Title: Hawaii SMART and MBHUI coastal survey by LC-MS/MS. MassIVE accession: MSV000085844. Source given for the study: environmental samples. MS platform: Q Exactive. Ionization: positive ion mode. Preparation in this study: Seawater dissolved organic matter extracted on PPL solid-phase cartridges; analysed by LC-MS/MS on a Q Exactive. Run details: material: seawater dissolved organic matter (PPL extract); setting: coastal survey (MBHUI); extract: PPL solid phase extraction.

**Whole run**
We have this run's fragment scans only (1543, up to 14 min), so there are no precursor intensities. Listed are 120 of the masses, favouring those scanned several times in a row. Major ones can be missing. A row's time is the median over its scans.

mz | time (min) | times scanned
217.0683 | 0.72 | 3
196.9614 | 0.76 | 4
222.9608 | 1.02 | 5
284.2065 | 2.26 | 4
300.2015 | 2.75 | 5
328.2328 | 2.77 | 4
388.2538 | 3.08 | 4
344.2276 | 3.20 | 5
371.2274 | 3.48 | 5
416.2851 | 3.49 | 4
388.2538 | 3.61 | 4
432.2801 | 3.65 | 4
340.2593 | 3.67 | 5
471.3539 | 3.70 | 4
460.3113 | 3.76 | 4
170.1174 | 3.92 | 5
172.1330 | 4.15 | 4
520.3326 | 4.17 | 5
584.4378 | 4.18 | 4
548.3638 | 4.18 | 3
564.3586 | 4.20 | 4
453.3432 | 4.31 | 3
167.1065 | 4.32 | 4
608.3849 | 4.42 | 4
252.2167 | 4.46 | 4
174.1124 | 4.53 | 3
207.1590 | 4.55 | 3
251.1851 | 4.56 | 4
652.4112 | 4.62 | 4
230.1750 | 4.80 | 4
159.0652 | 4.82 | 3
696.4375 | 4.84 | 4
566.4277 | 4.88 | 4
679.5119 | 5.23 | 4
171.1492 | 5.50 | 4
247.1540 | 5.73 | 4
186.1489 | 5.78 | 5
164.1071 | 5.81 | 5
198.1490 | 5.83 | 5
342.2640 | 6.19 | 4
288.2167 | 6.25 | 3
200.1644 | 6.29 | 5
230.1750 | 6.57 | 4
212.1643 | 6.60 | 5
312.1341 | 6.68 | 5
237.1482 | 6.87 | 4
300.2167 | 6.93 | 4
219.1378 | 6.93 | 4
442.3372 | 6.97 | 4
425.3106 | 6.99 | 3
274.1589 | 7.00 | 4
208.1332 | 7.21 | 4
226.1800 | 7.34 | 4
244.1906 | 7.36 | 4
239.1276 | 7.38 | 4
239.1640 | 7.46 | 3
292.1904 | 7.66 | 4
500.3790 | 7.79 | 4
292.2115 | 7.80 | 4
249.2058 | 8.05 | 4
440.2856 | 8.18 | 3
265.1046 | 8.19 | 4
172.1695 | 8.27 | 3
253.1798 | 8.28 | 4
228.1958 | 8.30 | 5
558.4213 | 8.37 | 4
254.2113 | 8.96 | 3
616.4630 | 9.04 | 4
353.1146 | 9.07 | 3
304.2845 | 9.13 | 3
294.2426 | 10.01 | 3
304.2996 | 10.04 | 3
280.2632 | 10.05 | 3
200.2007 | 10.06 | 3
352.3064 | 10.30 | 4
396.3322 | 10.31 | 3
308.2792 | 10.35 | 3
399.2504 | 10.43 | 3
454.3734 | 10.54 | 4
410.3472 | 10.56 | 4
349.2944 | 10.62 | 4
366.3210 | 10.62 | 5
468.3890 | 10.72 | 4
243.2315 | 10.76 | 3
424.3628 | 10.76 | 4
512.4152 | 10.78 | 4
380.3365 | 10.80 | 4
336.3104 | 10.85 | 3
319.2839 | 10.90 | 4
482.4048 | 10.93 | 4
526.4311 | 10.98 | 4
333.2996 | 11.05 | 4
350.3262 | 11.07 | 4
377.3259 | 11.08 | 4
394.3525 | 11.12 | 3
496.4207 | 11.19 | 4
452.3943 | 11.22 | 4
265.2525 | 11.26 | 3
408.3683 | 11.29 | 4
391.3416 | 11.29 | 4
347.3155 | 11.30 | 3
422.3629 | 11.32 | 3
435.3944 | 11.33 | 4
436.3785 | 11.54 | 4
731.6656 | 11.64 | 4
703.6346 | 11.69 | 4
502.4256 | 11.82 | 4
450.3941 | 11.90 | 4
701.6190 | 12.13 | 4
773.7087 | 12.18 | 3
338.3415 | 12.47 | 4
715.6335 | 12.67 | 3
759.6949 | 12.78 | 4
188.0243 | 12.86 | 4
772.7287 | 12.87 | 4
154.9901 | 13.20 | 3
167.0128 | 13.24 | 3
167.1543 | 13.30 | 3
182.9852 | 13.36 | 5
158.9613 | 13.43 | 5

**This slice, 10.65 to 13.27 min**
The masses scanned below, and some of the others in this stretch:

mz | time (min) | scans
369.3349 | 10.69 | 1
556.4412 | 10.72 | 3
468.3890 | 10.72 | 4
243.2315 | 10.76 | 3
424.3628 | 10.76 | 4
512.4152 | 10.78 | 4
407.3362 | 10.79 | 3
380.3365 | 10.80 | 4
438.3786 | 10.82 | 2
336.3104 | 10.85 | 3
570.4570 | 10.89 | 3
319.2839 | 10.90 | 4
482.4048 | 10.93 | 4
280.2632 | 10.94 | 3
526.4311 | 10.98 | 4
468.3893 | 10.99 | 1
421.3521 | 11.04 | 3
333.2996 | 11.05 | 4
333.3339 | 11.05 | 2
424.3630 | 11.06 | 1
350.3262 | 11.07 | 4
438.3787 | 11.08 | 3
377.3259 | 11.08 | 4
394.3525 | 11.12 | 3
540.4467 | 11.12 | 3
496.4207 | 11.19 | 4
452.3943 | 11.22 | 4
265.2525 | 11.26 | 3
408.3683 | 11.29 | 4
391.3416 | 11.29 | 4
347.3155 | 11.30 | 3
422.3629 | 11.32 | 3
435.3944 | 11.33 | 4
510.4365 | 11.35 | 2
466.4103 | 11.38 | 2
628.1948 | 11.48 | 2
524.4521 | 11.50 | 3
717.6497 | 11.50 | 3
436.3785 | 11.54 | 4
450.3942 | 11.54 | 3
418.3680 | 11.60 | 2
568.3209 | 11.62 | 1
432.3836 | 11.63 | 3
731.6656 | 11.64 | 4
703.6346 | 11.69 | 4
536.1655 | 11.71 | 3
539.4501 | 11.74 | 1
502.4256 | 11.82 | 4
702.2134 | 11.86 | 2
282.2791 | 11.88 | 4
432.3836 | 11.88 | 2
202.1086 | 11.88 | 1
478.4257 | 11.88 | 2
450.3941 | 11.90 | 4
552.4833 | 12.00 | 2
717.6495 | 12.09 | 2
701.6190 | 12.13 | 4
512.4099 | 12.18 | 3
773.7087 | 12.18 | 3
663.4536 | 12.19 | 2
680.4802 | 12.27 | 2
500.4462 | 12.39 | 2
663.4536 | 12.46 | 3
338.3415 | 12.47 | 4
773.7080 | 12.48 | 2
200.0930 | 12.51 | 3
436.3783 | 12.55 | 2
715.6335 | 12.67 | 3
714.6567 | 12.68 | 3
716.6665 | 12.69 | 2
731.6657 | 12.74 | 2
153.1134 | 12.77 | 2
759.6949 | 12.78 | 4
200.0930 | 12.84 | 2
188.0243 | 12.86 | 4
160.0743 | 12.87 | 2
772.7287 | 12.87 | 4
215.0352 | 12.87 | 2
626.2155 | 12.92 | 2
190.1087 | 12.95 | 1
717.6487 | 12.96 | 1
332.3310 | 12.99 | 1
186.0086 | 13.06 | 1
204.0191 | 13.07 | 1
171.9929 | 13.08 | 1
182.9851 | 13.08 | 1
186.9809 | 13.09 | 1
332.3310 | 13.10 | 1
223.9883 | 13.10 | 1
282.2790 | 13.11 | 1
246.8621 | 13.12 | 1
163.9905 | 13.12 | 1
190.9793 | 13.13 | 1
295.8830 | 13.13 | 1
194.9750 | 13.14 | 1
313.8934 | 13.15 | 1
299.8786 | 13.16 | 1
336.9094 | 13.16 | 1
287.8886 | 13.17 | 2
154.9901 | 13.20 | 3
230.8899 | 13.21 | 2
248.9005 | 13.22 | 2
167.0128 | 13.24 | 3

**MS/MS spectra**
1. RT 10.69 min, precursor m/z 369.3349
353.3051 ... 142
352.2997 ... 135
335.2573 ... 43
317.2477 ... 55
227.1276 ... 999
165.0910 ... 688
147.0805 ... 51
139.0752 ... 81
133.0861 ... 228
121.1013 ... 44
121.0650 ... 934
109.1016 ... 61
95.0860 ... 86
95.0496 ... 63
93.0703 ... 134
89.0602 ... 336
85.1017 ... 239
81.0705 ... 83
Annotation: Fragments with one fitting formula: 147.0805 C10H11O+, 133.0861 C6H13O3+, 121.0650 C8H9O+, 109.1016 C8H13+, 95.0860 C7H11+, 95.0496 C6H7O+, 93.0703 C7H9+, 89.0602 C4H9O2+, 85.1017 C6H13+, 81.0705 C6H9+. Possible markers: 133.0861 (polyethylene glycol unit), 89.0602 (polyethylene glycol unit).

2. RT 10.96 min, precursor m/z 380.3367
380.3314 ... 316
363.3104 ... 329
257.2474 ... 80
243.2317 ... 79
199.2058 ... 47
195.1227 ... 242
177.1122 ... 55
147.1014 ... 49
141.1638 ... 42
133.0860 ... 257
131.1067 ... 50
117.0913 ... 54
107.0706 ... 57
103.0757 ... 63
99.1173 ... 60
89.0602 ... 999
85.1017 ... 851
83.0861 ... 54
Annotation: Likely 3,6,9,12-Tetraoxatetracosan-1-ol, CCCCCCCCCCCCOCCOCCOCCOCCO or a close isomer (C20H42O5, [M+NH4]+). Class: Organooxygen compounds.
Fragment ions:
- 83.0861 C6H11+
- 85.1017 C6H13+
- 99.1173 C7H15+
- 103.0757 C5H11O2+
- 107.0706 C4H11O3+
- 117.0913 C6H13O2+
- 131.1067 C7H15O2+
- 141.1638 C10H21+
- 147.1014 C7H15O3+
- 195.1227 C8H19O5+
- 199.2058 C13H27O+
Structure candidates for C20H42O5 [M+NH4]+, most likely first:
- 3,6,9,12-Tetraoxatetracosan-1-ol, CCCCCCCCCCCCOCCOCCOCCOCCO (0.32)
- CCCCCCCCCCOCCOCCOCC(C)OCC(C)O (in silico) (0.07)
- something else (0.61)

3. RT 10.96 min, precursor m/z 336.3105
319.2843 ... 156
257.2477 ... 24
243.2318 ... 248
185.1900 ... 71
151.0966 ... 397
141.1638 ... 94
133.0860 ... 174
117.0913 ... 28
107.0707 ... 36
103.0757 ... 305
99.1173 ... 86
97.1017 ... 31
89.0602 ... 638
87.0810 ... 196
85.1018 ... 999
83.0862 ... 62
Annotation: [M+NH4]+ of C18H38O4; a weak lead is Triethylene Glycol Monododecyl Ether, CCCCCCCCCCCCOCCOCCOCCO or something close to it. Class: Organooxygen compounds.
Fragment ions:
- 83.0862 C6H11+
- 85.1018 C6H13+
- 87.0810 C5H11O+
- 99.1173 C7H15+
- 103.0757 C5H11O2+
- 141.1638 C10H21+
- 151.0966 C6H15O4+
- 243.2318 C15H31O2+

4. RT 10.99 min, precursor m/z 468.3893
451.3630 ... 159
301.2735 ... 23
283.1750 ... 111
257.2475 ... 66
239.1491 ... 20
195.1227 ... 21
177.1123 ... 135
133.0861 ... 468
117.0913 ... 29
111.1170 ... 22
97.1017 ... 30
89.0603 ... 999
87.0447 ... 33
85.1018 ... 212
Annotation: Ion C24H54NO7+, likely [M+NH4]+ of C24H50O7; structure open. Class: Organooxygen compounds.
Fragment ions:
- 85.1018 C6H13+
- 257.2475 C16H33O2+
- 283.1750 C12H27O7+
Structure candidates for C24H50O7 [M+NH4]+, most likely first:
- Hexaethylene glycol monododecyl ether, CCCCCCCCCCCCOCCOCCOCCOCCOCCOCCO (0.38)
- CCCCCCCCCCC(C)OCCOCCOCCOCCOCCOCCO (in silico) (0.05)
- something else (0.57)

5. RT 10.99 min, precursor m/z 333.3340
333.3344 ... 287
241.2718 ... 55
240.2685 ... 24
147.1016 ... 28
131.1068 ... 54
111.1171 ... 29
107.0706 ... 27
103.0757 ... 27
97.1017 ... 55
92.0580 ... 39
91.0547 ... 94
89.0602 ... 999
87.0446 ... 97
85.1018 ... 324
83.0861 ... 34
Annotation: Ion formula probably C23H42N+. The selected precursor is its M+1 isotope peak.

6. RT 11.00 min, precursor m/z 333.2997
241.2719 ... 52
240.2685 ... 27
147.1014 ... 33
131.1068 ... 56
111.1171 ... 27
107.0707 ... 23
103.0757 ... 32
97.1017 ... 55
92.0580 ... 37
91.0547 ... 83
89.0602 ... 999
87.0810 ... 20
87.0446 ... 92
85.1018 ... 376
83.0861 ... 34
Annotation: [M+H]+ of C19H40O4; a weak lead is 2-[2-(2-tridecoxyethoxy)ethoxy]ethanol, CCCCCCCCCCCCCOCCOCCOCCO or something close to it. Class: Organooxygen compounds.
Fragment ions:
- 85.1018 C6H13+
- 87.0446 C4H7O2+
- 91.0547 C7H7+
- 97.1017 C7H13+
- 131.1068 C7H15O2+

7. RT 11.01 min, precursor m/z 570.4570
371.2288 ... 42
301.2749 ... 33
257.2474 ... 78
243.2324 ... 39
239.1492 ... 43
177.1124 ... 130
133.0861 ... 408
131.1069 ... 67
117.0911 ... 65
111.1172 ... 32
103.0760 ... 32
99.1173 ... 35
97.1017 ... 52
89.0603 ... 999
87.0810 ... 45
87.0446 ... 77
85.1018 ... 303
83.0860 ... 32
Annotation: Ion C29H64NO9+, likely [M+NH4]+ of C29H60O9; structure open. Class: Organooxygen compounds.
Fragment ions:
- 85.1018 C6H13+
- 87.0446 C4H7O2+
- 87.0810 C5H11O+
- 89.0603 C4H9O2+
- 97.1017 C7H13+
- 117.0911 C6H13O2+
- 131.1069 C7H15O2+
- 133.0861 C6H13O3+
- 177.1124 C8H17O4+
- 239.1492 C10H23O6+
- 257.2474 C16H33O2+
- 371.2288 C16H35O9+
Structure candidates for C29H60O9 [M+NH4]+, most likely first:
- CCCCCCCCCCCCCOCCOCCOCCOCCOCCOCCOCCOCCO (0.24)
- CCCCCCCCCCCCOCCOCCOCCOCCOCCOCCOCCOCCOC (0.04)
- CC(C)CCCCCCCCCCOCCOCCOCCOCCOCCOCCOCCOCCO (0.03)
- something else (0.69)

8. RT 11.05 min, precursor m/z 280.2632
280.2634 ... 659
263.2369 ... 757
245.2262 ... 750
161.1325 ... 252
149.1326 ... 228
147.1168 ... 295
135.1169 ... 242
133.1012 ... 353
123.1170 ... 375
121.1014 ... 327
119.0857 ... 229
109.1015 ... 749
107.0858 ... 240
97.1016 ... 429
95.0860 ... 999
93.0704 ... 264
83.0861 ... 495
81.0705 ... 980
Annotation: Likely the lipid FA 18:2 amide (C18H33NO, [M+H]+).
Fragment ions:
- 81.0705 C6H9+
- 83.0861 C6H11+
- 93.0704 C7H9+
- 95.0860 C7H11+
- 97.1016 C7H13+
- 107.0858 C8H11+
- 109.1015 C8H13+
- 119.0857 C9H11+
- 121.1014 C9H13+
- 123.1170 C9H15+
- 133.1012 C10H13+
- 135.1169 C10H15+
- 147.1168 C11H15+
- 149.1326 C11H17+
- 245.2262 C18H29+ (H2O + NH3 lost)
- 263.2369 C18H31O+ (NH3 lost)
- 280.2634 C18H34NO+ (precursor)

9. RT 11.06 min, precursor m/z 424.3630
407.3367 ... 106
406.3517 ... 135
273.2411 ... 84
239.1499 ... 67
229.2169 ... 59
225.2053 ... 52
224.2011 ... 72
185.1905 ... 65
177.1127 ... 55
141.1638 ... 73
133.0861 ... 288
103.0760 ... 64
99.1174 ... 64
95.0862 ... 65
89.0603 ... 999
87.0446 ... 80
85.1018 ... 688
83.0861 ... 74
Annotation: [M+NH4]+ of C22H46O6; a weak lead is Laureth-5, CCCCCCCCCCCCOCCOCCOCCOCCOCCO or something close to it. Class: Organooxygen compounds.
Fragment ions:
- 83.0861 C6H11+
- 85.1018 C6H13+
- 87.0446 C4H7O2+
- 95.0862 C7H11+
- 99.1174 C7H15+
- 103.0760 C5H11O2+
- 141.1638 C10H21+
- 185.1905 C12H25O+
- 224.2011 C14H26NO+
- 229.2169 C14H29O2+
- 239.1499 C10H23O6+

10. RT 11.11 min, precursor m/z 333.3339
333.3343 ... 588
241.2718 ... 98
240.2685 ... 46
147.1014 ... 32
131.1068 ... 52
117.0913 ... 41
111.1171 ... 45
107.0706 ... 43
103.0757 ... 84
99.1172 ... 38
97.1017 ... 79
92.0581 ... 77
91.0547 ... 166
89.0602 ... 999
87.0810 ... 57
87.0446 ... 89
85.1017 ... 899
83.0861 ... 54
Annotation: Fragments with one fitting formula: 131.1068 C7H15O2+, 103.0757 C5H11O2+, 97.1017 C7H13+, 91.0547 C7H7+, 89.0602 C4H9O2+, 87.0810 C5H11O+, 87.0446 C4H7O2+, 85.1017 C6H13+, 83.0861 C6H11+. Possible markers: 91.0547 (benzyl or tropylium), 89.0602 (polyethylene glycol unit).

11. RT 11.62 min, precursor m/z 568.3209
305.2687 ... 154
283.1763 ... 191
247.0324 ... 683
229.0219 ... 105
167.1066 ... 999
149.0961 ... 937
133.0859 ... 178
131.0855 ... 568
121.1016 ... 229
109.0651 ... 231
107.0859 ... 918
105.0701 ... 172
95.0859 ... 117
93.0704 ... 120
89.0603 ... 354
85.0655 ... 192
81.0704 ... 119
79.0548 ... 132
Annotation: Fragments with one fitting formula: 149.0961 C10H13O+, 133.0859 C6H13O3+, 131.0855 C10H11+, 121.1016 C9H13+, 109.0651 C7H9O+, 107.0859 C8H11+, 105.0701 C8H9+, 95.0859 C7H11+, 93.0704 C7H9+, 89.0603 C4H9O2+, 85.0655 C5H9O+, 81.0704 C6H9+, 79.0548 C6H7+. Possible markers: 133.0859 (polyethylene glycol unit), 89.0603 (polyethylene glycol unit).

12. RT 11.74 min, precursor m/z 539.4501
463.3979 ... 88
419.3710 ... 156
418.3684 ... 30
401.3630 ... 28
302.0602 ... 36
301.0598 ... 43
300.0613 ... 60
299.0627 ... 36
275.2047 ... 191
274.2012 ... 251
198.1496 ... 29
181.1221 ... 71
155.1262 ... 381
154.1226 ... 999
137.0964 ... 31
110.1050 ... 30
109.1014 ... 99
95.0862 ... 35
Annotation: Ion C32H60NO5+, likely [M+H]+ of C32H59NO5; structure open. The selected precursor is its M+1 isotope peak.

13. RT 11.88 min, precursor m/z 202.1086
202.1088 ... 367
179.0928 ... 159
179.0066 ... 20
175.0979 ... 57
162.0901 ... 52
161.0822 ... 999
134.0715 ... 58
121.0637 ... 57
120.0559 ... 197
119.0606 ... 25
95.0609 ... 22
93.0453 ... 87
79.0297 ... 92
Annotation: Ion formula C10H12N5+; adduct and structure open.
Fragment ions:
- 79.0297 C4H3N2+
- 93.0453 C5H5N2+
- 120.0559 C6H6N3+ (C4H6N2 lost)
- 134.0715 C7H8N3+ (C3H4N2 lost)
- 161.0822 C8H9N4+ (C2H3N lost)
- 175.0979 C9H11N4+ (HCN lost)
- 202.1088 C10H12N5+ (precursor)

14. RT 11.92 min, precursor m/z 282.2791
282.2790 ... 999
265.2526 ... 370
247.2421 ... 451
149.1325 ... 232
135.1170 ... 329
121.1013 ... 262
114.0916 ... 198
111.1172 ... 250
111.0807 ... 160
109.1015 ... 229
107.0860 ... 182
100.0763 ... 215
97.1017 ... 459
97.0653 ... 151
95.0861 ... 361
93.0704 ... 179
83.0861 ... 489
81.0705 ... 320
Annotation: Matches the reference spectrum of FA 18:1 amide: C18H35NO, ion [M+H]+.
Fragment ions:
- 81.0705 C6H9+
- 83.0861 C6H11+
- 93.0704 C7H9+
- 95.0861 C7H11+
- 97.0653 C6H9O+
- 97.1017 C7H13+
- 100.0763 C5H10NO+
- 107.0860 C8H11+
- 109.1015 C8H13+
- 111.0807 C7H11O+
- 111.1172 C8H15+
- 114.0916 C6H12NO+
- 121.1013 C9H13+
- 135.1170 C10H15+
- 149.1325 C11H17+
- 247.2421 C18H31+ (H2O + NH3 lost)
- 265.2526 C18H33O+ (NH3 lost)
- 282.2790 C18H36NO+ (precursor)

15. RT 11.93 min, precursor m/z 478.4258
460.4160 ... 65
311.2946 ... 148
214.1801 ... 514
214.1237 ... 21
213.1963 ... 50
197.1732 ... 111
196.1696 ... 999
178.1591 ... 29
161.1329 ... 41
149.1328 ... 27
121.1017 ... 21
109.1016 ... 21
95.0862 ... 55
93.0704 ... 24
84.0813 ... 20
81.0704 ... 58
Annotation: Ion formula C30H56NO3+; adduct and structure open.
Fragment ions:
- 81.0704 C6H9+
- 95.0862 C7H11+
- 161.1329 C12H17+
- 196.1696 C12H22NO+
- 214.1801 C12H24NO2+
- 311.2946 C20H39O2+
- 460.4160 C30H54NO2+ (H2O lost)

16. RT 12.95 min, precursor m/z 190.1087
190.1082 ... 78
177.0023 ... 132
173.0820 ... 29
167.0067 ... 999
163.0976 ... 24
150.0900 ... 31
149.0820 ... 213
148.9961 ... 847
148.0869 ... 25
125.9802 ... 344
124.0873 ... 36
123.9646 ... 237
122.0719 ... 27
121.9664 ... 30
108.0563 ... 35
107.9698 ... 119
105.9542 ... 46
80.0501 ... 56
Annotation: Ion formula C9H12N5+; adduct and structure open. A better scan would help confirm this. Much of the strong signal is not assigned to this ion.

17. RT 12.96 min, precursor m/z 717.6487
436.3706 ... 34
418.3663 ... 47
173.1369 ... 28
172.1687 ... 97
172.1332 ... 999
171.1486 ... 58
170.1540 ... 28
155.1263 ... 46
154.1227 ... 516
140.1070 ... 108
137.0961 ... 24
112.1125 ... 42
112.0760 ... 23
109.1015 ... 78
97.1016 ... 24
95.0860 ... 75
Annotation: Fragments with one fitting formula: 154.1227 C9H16NO+, 140.1070 C8H14NO+, 109.1015 C8H13+, 95.0860 C7H11+.

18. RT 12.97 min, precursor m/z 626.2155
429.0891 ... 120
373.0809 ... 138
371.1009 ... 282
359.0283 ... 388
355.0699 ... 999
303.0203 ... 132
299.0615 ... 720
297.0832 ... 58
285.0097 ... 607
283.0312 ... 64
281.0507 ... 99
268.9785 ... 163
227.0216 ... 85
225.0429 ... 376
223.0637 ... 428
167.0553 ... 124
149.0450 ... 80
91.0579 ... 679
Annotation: Reads as siloxane background ion.

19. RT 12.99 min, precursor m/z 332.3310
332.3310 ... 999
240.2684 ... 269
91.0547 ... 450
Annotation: [M]+ of C23H42N: Benzyl-dimethyl-tetradecylammonium, CCCCCCCCCCCCCC[N+](C)(C)Cc1ccccc1, or an isomer much like it. Class: Benzene and substituted derivatives.
Fragment ions:
- 91.0547 C7H7+
- 240.2684 C16H34N+ (C7H8 lost)
- 332.3310 C23H42N+ (precursor)

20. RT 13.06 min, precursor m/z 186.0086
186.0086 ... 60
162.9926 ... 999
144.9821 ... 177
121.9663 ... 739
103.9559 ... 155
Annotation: Reads as inorganic or metal-containing ion.

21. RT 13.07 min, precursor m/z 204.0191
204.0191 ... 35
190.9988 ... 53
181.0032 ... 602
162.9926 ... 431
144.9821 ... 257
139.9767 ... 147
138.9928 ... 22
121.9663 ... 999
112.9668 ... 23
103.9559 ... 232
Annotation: Reads as metal adduct ion.

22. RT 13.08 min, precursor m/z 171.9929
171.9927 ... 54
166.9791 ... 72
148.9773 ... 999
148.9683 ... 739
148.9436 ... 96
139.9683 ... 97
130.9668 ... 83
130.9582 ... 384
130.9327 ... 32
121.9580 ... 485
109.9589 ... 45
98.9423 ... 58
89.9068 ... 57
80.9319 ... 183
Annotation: Reads as inorganic or metal-containing ion.

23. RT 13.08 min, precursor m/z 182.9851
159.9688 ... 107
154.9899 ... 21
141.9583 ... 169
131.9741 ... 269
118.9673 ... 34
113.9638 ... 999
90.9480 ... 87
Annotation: Reads as inorganic or metal-containing ion.

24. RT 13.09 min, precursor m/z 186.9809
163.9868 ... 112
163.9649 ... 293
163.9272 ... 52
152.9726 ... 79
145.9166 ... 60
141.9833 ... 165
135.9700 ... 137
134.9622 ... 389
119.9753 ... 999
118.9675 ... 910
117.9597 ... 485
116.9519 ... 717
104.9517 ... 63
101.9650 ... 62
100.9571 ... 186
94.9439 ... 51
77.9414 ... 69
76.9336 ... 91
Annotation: Reads as inorganic or metal-containing ion.

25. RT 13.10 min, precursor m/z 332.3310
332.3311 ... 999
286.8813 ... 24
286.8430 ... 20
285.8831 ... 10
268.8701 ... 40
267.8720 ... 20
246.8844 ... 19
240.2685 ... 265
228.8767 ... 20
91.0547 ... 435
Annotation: [M]+ of C23H42N; a weak lead is Benzyl-dimethyl-tetradecylammonium, CCCCCCCCCCCCCC[N+](C)(C)Cc1ccccc1 or something close to it. A better scan would help confirm this.
Fragment ions:
- 91.0547 C7H7+
- 240.2685 C16H34N+ (C7H8 lost)
- 332.3311 C23H42N+ (precursor)

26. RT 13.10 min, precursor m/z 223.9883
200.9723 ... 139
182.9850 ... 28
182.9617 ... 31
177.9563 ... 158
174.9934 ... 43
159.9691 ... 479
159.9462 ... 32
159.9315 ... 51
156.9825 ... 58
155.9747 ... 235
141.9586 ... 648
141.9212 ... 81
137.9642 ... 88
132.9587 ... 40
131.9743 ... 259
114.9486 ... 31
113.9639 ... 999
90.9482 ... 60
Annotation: Reads as inorganic or metal-containing ion.

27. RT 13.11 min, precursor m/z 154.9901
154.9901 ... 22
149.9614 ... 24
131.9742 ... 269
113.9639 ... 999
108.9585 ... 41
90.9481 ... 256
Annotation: Reads as inorganic or metal-containing ion.

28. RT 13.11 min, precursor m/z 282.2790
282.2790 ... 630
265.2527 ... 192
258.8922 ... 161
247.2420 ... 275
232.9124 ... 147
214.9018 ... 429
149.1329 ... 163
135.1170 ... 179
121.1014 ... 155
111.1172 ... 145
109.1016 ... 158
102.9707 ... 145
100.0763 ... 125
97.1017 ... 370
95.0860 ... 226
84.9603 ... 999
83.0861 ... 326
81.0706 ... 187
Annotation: Ion formula C18H36NO+; adduct and structure open.
Fragment ions:
- 81.0706 C6H9+
- 83.0861 C6H11+
- 95.0860 C7H11+
- 97.1017 C7H13+
- 100.0763 C5H10NO+
- 109.1016 C8H13+
- 111.1172 C8H15+
- 121.1014 C9H13+
- 135.1170 C10H15+
- 149.1329 C11H17+
- 247.2420 C18H31+ (H2O + NH3 lost)
- 265.2527 C18H33O+ (NH3 lost)
- 282.2790 C18H36NO+ (precursor)

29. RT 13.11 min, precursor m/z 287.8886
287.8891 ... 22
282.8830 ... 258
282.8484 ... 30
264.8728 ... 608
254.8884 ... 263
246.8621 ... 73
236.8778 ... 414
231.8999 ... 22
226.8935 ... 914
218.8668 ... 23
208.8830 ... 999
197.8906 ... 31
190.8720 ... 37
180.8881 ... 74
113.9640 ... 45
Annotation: Reads as inorganic or metal-containing ion.

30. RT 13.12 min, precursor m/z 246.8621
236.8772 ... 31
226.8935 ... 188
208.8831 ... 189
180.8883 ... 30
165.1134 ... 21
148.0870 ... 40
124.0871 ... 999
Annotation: Reads as inorganic or metal-containing ion.

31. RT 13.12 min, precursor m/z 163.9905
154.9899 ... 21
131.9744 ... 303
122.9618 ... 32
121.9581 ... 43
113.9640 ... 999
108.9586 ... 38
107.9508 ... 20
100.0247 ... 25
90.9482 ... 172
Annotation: Reads as inorganic or metal-containing ion.

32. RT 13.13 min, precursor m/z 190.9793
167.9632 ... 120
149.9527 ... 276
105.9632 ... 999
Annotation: Reads as inorganic or metal-containing ion.

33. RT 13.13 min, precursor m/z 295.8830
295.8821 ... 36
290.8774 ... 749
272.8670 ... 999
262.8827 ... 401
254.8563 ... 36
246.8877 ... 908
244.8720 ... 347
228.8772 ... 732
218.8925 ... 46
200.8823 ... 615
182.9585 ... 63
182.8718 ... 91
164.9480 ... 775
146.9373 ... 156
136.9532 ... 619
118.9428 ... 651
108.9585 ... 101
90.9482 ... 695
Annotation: Reads as inorganic or metal-containing ion.

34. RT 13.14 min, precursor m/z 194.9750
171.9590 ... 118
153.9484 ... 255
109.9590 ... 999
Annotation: Reads as inorganic or metal-containing ion.

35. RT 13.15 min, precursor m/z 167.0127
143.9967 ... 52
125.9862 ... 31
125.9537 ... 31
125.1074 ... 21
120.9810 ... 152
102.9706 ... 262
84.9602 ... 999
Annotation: Reads as inorganic or metal-containing ion.

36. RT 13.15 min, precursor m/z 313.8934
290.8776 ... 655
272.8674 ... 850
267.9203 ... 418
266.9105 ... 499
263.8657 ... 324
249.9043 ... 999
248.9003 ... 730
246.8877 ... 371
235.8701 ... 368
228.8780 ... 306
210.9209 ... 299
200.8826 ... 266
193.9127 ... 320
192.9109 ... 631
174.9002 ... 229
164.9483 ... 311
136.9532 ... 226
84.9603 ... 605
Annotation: Reads as inorganic or metal-containing ion.

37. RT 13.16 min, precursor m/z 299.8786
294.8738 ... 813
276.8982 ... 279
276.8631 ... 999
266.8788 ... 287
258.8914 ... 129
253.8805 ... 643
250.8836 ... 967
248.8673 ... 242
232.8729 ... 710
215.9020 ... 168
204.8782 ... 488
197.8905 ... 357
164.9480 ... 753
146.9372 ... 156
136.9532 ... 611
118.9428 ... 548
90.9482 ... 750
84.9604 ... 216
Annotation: Reads as inorganic or metal-containing ion.

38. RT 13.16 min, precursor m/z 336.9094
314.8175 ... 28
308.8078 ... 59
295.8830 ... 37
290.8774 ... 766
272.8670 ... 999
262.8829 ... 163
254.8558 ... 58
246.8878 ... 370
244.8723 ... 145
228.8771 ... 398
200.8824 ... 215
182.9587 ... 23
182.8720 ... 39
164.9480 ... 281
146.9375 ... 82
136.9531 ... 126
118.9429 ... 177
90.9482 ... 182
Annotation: Reads as inorganic or metal-containing ion.

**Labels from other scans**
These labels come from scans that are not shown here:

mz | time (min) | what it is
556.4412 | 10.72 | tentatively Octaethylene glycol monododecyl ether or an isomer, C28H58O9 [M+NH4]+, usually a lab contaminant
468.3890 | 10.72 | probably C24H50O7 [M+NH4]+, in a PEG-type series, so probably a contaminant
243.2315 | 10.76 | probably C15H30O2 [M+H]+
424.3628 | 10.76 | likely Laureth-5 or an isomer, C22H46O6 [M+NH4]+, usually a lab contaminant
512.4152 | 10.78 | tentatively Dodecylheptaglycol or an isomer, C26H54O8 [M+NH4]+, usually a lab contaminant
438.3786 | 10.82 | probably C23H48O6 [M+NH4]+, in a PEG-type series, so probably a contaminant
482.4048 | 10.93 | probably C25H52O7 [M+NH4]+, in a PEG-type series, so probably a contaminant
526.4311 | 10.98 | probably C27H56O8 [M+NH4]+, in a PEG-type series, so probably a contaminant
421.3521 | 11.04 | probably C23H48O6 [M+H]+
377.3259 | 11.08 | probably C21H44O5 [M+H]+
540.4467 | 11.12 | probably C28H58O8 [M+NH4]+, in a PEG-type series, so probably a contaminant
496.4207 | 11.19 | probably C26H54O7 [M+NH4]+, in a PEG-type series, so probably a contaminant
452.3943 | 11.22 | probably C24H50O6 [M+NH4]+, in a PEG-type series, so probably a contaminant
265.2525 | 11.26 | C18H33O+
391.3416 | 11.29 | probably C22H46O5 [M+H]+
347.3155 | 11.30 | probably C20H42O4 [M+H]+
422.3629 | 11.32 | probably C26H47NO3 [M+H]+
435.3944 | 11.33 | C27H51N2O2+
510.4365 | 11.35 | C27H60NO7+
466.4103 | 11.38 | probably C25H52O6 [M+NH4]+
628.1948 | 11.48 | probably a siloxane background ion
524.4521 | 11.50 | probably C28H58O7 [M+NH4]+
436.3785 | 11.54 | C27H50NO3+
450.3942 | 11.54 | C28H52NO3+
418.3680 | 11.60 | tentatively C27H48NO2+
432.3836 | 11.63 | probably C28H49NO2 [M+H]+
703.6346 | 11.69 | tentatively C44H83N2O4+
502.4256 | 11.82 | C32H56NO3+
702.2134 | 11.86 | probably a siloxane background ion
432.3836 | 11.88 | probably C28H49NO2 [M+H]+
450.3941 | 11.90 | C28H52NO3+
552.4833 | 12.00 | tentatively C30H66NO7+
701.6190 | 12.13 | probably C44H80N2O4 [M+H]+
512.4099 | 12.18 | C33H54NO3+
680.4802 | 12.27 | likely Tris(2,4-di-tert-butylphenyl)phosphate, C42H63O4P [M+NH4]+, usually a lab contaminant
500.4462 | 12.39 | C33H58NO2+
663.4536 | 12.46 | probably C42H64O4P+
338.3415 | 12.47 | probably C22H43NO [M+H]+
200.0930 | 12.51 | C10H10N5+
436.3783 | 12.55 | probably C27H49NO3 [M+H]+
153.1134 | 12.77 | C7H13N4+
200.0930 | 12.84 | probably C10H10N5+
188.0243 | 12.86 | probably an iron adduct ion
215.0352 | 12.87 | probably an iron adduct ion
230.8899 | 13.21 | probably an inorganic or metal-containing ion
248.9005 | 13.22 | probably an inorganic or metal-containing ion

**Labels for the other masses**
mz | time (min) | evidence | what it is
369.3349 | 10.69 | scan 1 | no label
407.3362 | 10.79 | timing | probably [M+H]+ of the molecule that gives 424.3628 (likely Laureth-5 or an isomer), usually a lab contaminant
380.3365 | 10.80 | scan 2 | likely 3,6,9,12-Tetraoxatetracosan-1-ol or an isomer, C20H42O5 [M+NH4]+, usually a lab contaminant
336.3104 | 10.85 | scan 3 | tentatively Triethylene Glycol Monododecyl Ether or an isomer, C18H38O4 [M+NH4]+, usually a lab contaminant
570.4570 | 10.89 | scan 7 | probably C29H60O9 [M+NH4]+, in a PEG-type series, so probably a contaminant
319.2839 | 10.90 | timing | probably [M+H]+ of the molecule that gives 336.3104 (tentatively Triethylene Glycol Monododecyl Ether or an isomer), usually a lab contaminant
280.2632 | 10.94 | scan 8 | likely FA 18:2 amide, C18H33NO [M+H]+
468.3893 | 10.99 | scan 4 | probably C24H50O7 [M+NH4]+, in a PEG-type series, so probably a contaminant
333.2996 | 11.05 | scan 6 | tentatively 2-[2-(2-tridecoxyethoxy)ethoxy]ethanol or an isomer, C19H40O4 [M+H]+, usually a lab contaminant
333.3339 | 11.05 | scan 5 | perhaps an isotope peak of C23H42N+
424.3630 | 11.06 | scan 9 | tentatively Laureth-5 or an isomer, C22H46O6 [M+NH4]+, usually a lab contaminant
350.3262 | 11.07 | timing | probably [M+NH4]+ of the molecule that gives 333.2996 (tentatively 2-[2-(2-tridecoxyethoxy)ethoxy]ethanol or an isomer), usually a lab contaminant
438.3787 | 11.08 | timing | probably [M+NH4]+ of the molecule that gives 421.3521 (C23H48O6)
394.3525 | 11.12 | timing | probably [M+NH4]+ of the molecule that gives 377.3259 (C21H44O5)
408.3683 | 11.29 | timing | probably [M+NH4]+ of the molecule that gives 391.3416 (C22H46O5)
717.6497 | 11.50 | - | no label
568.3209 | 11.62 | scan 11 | no label
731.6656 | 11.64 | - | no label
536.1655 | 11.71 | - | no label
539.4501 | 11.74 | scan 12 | perhaps an isotope peak of C32H60NO5+
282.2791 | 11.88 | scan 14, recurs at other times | putatively FA 18:1 amide, C18H35NO [M+H]+, usually a lab contaminant (perhaps background, or a peak's tail)
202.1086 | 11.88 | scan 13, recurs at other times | C10H12N5+ (perhaps background, or a peak's tail)
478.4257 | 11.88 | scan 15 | C30H56NO3+
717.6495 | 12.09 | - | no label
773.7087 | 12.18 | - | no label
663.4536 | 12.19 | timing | probably [M+H]+ of the molecule that gives 680.4802 (likely Tris(2,4-di-tert-butylphenyl)phosphate), usually a lab contaminant
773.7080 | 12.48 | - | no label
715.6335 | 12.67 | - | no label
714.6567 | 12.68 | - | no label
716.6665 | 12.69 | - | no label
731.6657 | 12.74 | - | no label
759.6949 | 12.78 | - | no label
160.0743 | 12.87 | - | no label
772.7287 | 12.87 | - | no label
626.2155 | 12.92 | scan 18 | probably a siloxane background ion
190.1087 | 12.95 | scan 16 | probably C9H12N5+ (the spectrum may be mixed)
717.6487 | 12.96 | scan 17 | no label
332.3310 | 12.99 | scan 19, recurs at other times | Benzyl-dimethyl-tetradecylammonium or an isomer, C23H42N [M]+, usually a lab contaminant (perhaps background, or a peak's tail)
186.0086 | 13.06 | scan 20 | probably an inorganic or metal-containing ion
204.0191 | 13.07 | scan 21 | probably a metal adduct ion
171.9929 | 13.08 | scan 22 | probably an inorganic or metal-containing ion
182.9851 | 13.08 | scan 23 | probably an inorganic or metal-containing ion
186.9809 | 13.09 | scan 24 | probably an inorganic or metal-containing ion
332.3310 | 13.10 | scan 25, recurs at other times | tentatively Benzyl-dimethyl-tetradecylammonium or an isomer, C23H42N [M]+, usually a lab contaminant (perhaps background, or a peak's tail)
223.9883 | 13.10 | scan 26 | probably an inorganic or metal-containing ion
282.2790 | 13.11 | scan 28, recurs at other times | C18H36NO+ (perhaps background, or a peak's tail)
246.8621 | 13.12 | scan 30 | probably an inorganic or metal-containing ion
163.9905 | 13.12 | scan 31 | probably an inorganic or metal-containing ion
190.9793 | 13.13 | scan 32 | probably an inorganic or metal-containing ion
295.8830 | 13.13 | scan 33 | probably an inorganic or metal-containing ion
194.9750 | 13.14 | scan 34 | probably an inorganic or metal-containing ion
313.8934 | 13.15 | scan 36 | probably an inorganic or metal-containing ion
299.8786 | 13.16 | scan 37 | probably an inorganic or metal-containing ion
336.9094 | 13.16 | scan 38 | probably an inorganic or metal-containing ion
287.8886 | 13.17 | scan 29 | probably an inorganic or metal-containing ion
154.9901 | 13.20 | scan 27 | probably an inorganic or metal-containing ion
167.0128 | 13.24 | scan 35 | probably an inorganic or metal-containing ion

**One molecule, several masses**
- At 10.76 min, 2 masses probably come from one molecule, likely Laureth-5 or an isomer (C22H46O6), usually a lab contaminant: 424.3628 [M+NH4]+ and 407.3362 [M+H]+.
- At 10.85 min, 2 masses probably come from one molecule, tentatively Triethylene Glycol Monododecyl Ether or an isomer (C18H38O4), usually a lab contaminant: 336.3104 [M+NH4]+ and 319.2839 [M+H]+.
- At 11.04 min, 2 masses probably come from one molecule, C23H48O6: 421.3521 [M+H]+ and 438.3787 [M+NH4]+.
- At 11.05 min, 2 masses probably come from one molecule, tentatively 2-[2-(2-tridecoxyethoxy)ethoxy]ethanol or an isomer (C19H40O4), usually a lab contaminant: 333.2996 [M+H]+ and 350.3262 [M+NH4]+.
- At 11.08 min, 2 masses probably come from one molecule, C21H44O5: 377.3259 [M+H]+ and 394.3525 [M+NH4]+.
- At 11.29 min, 2 masses probably come from one molecule, C22H46O5: 391.3416 [M+H]+ and 408.3683 [M+NH4]+.
- At 12.27 min, 2 masses probably come from one molecule, likely Tris(2,4-di-tert-butylphenyl)phosphate (C42H63O4P), usually a lab contaminant: 680.4802 [M+NH4]+ and 663.4536 [M+H]+.